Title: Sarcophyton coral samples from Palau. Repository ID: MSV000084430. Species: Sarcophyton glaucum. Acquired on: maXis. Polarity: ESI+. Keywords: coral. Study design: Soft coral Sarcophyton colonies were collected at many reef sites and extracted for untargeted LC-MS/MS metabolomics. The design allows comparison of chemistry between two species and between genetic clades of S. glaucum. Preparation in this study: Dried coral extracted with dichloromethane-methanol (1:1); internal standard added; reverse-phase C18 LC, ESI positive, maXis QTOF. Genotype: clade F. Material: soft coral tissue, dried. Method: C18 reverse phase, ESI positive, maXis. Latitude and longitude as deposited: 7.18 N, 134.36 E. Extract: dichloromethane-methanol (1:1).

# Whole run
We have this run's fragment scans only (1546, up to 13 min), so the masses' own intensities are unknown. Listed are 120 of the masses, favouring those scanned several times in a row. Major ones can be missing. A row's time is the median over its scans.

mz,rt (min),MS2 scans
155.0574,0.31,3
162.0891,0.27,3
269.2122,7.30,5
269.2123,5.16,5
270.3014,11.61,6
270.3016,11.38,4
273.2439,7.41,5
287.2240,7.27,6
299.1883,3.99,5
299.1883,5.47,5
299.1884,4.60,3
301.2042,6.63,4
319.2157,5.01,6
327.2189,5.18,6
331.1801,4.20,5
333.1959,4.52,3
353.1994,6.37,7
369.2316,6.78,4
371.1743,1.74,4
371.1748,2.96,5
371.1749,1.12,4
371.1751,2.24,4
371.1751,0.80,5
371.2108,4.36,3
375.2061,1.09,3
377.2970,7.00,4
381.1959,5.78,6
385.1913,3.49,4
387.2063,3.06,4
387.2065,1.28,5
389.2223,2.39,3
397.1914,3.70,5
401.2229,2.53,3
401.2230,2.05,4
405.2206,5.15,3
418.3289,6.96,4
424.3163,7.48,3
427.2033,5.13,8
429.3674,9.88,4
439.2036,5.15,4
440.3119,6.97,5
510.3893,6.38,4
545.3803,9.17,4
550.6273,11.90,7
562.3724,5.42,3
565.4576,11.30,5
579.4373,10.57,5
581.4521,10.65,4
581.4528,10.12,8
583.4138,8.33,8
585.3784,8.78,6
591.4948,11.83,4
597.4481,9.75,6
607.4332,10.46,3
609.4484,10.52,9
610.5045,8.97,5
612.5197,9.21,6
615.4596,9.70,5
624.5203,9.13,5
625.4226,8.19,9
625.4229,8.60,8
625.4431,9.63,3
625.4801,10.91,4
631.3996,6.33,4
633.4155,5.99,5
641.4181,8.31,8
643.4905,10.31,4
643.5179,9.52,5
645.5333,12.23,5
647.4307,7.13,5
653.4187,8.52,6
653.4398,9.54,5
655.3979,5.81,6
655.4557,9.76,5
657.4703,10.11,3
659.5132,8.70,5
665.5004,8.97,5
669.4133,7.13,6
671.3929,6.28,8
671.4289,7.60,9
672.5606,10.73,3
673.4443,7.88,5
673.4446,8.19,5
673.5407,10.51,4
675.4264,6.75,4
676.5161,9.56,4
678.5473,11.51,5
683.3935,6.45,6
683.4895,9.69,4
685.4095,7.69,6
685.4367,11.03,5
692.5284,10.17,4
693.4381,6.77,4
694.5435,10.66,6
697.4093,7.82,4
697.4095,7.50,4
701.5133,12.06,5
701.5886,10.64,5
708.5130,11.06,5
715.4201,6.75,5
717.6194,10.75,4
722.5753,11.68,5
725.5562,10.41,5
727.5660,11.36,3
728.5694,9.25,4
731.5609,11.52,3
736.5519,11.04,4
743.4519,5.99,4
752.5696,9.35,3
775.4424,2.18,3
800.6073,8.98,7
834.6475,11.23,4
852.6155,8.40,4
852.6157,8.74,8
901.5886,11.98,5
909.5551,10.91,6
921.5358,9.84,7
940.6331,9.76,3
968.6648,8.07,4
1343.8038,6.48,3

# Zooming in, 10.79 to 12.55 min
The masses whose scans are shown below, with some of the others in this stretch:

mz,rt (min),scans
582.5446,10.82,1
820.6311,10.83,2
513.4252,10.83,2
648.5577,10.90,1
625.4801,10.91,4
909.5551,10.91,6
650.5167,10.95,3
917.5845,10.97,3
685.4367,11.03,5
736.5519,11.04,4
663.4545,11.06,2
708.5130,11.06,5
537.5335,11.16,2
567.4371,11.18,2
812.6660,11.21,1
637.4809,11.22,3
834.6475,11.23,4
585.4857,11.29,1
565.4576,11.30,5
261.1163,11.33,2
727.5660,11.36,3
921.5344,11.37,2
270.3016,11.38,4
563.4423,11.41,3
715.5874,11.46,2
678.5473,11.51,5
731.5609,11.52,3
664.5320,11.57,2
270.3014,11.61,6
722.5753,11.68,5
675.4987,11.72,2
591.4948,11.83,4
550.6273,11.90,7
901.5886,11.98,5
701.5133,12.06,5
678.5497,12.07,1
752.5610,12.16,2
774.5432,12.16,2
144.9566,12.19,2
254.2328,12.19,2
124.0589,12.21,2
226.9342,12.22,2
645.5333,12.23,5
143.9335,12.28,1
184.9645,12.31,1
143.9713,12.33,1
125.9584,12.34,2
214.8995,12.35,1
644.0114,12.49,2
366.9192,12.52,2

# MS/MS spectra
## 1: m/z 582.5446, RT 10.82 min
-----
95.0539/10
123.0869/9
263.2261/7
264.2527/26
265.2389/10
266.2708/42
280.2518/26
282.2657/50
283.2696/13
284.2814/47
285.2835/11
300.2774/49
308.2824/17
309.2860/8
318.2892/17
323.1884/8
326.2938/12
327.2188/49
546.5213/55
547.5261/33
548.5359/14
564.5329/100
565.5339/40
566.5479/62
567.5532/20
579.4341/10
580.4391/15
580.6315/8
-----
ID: Mass differences fit H2O to 564.5329, 2 H2O to 546.5213.

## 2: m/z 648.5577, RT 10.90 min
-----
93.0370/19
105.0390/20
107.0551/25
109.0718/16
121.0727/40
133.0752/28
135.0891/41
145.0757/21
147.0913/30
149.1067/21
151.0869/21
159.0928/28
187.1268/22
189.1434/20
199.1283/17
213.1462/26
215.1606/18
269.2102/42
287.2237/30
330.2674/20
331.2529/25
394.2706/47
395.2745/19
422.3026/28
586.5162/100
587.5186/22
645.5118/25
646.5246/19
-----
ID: Low-mass fragments fit 151.0869 C8H11N2O+, 145.0757 C9H9N2+.

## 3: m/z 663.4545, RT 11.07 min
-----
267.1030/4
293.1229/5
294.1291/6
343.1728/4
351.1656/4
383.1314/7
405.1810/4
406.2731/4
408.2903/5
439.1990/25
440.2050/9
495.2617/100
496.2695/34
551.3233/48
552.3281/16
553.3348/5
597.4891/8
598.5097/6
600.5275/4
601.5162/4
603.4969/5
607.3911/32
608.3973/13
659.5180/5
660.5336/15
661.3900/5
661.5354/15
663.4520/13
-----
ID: Ion formula C42H64O4P+; adduct and structure open. A better scan would help confirm this.

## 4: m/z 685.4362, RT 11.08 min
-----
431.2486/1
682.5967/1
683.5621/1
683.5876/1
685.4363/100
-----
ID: Ion formula C42H63NaO4P+; adduct and structure open. Another ion of the same compound would help confirm this.

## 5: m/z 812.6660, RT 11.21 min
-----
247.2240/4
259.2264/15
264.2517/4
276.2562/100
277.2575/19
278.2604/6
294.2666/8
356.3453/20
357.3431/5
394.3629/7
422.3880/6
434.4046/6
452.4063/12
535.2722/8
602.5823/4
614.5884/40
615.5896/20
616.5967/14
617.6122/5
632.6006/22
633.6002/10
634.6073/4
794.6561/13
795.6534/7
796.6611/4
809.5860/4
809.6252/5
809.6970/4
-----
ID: Ion formula probably C47H90NO9+.

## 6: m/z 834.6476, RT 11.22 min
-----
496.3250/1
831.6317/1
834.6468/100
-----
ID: Tentatively the lipid HexCer 41:2;O3 (C47H89NO9, [M+Na]+). Another ion of the same compound would help confirm this. (p = 0.69)

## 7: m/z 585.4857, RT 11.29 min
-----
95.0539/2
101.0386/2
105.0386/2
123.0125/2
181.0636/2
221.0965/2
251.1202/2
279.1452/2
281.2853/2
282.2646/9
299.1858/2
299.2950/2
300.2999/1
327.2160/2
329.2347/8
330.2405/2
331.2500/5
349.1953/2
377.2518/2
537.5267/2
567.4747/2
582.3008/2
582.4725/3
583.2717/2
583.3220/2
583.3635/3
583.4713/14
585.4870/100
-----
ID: Mass differences fit H2O to 567.4747. Low-mass fragments fit 101.0386 C8H5+.

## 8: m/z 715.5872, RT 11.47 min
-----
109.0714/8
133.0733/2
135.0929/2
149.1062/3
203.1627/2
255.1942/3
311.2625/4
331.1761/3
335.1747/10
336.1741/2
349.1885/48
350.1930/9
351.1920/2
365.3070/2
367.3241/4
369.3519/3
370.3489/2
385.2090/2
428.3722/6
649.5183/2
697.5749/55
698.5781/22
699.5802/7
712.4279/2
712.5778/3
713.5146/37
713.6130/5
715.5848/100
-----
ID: Ion formula probably C45H79O6+. A better scan would help confirm this.

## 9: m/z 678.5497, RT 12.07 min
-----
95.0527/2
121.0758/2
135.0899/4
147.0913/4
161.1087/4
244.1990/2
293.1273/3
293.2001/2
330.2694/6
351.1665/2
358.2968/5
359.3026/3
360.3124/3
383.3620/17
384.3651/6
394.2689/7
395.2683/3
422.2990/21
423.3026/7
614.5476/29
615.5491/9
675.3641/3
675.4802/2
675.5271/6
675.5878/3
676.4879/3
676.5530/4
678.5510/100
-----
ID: Low-mass fragments fit 121.0758 C7H9N2+.

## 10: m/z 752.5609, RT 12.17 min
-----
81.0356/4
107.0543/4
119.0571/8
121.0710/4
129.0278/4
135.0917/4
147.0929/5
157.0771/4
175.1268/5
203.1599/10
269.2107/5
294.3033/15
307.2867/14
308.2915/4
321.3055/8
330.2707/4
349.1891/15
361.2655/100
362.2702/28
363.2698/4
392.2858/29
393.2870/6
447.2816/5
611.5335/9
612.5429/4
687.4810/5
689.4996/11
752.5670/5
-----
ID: Ion formula probably C43H79NO7P+. A better scan would help confirm this. (p = 0.72).
Peak assignments:
- m/z 269.2107 C16H29O3+
- m/z 752.5670 C43H79NO7P+ precursor

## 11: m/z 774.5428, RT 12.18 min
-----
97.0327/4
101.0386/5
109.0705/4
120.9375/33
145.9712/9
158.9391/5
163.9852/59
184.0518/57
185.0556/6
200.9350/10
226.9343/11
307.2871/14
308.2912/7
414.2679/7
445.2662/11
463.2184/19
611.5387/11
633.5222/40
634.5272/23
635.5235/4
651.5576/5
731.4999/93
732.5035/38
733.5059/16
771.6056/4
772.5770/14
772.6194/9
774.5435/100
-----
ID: Ion formula probably C43H78NNaO7P+. Another ion of the same compound would help confirm this. (p = 0.73).
Peak assignments:
- m/z 101.0386 C8H5+
- m/z 731.4999 C41H73NaO7P+ (loss of C2H5N)
- m/z 774.5435 C43H78NNaO7P+ precursor

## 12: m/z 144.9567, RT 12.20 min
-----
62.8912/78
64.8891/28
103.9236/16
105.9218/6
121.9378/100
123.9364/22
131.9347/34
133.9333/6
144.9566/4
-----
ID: Likely inorganic or metal-containing ion. (p = 0.80)

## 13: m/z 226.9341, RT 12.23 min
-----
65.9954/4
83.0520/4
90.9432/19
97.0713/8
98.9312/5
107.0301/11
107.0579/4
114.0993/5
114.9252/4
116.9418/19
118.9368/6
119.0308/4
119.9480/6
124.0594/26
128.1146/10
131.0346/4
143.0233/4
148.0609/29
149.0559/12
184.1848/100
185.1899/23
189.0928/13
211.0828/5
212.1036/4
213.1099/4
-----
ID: Likely inorganic or metal-containing ion. A better scan would help confirm this. (p = 0.78)

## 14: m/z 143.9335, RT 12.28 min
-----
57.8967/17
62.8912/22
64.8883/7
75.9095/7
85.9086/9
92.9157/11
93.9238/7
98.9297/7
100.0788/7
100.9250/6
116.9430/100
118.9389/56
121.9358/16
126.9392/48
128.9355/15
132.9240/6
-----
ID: Likely inorganic or metal-containing ion. (p = 0.80)

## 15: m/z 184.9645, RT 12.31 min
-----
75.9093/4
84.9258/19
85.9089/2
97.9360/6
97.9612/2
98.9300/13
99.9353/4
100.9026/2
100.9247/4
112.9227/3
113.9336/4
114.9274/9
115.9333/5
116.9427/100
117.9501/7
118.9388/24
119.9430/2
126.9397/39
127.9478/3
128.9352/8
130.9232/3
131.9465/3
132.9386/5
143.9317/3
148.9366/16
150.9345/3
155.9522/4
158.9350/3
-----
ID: Likely inorganic or metal-containing ion. (p = 0.80)

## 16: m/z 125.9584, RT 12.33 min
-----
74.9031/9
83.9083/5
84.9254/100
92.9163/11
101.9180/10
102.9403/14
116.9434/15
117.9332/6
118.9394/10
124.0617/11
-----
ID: Likely inorganic or metal-containing ion. (p = 0.80)

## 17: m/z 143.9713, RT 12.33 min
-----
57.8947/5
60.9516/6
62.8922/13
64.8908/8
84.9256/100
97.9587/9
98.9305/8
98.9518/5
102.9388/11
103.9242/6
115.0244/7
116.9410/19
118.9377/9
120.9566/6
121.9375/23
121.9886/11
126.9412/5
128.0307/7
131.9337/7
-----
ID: Likely inorganic or metal-containing ion. (p = 0.80)

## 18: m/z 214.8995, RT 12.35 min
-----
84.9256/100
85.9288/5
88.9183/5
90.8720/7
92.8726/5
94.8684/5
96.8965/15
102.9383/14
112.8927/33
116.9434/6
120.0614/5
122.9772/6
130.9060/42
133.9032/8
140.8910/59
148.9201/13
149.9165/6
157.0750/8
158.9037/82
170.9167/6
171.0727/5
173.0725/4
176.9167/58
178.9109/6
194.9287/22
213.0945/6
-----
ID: Likely inorganic or metal-containing ion. (p = 0.80)

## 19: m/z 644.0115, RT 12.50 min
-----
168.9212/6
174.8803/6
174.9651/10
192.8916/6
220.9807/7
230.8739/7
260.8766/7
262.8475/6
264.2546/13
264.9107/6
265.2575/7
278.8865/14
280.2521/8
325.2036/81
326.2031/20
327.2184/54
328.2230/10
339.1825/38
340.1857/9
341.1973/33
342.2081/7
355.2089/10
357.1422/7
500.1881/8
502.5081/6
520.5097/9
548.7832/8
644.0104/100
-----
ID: Likely inorganic or metal-containing ion. A better scan would help confirm this. (p = 0.75)

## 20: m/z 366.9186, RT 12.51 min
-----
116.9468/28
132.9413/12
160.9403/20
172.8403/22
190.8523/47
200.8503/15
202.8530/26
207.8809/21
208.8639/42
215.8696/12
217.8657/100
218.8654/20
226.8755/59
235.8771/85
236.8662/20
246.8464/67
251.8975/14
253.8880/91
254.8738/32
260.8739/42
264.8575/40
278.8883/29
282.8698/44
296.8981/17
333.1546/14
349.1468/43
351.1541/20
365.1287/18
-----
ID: Likely inorganic or metal-containing ion. (p = 0.80)

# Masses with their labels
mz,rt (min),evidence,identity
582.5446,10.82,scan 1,no label
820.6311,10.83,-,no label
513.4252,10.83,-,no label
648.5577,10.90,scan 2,no label
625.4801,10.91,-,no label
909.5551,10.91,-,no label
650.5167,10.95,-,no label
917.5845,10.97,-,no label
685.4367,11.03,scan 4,probably C42H63NaO4P+
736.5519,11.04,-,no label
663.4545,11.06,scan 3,probably C42H64O4P+
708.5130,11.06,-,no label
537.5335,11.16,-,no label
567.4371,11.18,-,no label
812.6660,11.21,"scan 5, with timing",probably [M+H]+ of the molecule that gives 834.6475 (tentatively HexCer 41:2;O3)
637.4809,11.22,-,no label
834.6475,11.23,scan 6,"tentatively HexCer 41:2;O3, C47H89NO9 [M+Na]+"
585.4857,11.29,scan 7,no label
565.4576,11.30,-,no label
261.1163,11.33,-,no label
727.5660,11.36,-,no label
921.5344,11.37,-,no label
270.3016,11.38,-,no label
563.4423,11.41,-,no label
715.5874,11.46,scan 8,tentatively C45H79O6+
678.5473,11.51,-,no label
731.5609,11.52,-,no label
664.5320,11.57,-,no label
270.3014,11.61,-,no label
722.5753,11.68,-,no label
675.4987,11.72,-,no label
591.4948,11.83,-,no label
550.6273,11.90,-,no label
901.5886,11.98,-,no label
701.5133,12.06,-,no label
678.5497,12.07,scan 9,no label
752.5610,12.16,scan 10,tentatively C43H79NO7P+
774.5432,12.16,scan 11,tentatively C43H78NNaO7P+
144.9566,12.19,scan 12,probably an inorganic or metal-containing ion
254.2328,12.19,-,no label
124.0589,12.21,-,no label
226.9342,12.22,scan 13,probably an inorganic or metal-containing ion
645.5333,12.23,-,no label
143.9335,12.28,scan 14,probably an inorganic or metal-containing ion
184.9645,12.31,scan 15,probably an inorganic or metal-containing ion
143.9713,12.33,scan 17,probably an inorganic or metal-containing ion
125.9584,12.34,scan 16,probably an inorganic or metal-containing ion
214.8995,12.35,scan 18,probably an inorganic or metal-containing ion
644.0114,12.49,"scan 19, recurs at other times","probably an inorganic or metal-containing ion (perhaps background, or a peak's tail)"
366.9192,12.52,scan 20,probably an inorganic or metal-containing ion

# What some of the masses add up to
- At 11.23 min, 2 masses probably come from one molecule, tentatively HexCer 41:2;O3 (C47H89NO9): 834.6475 [M+Na]+ and 812.6660 [M+H]+.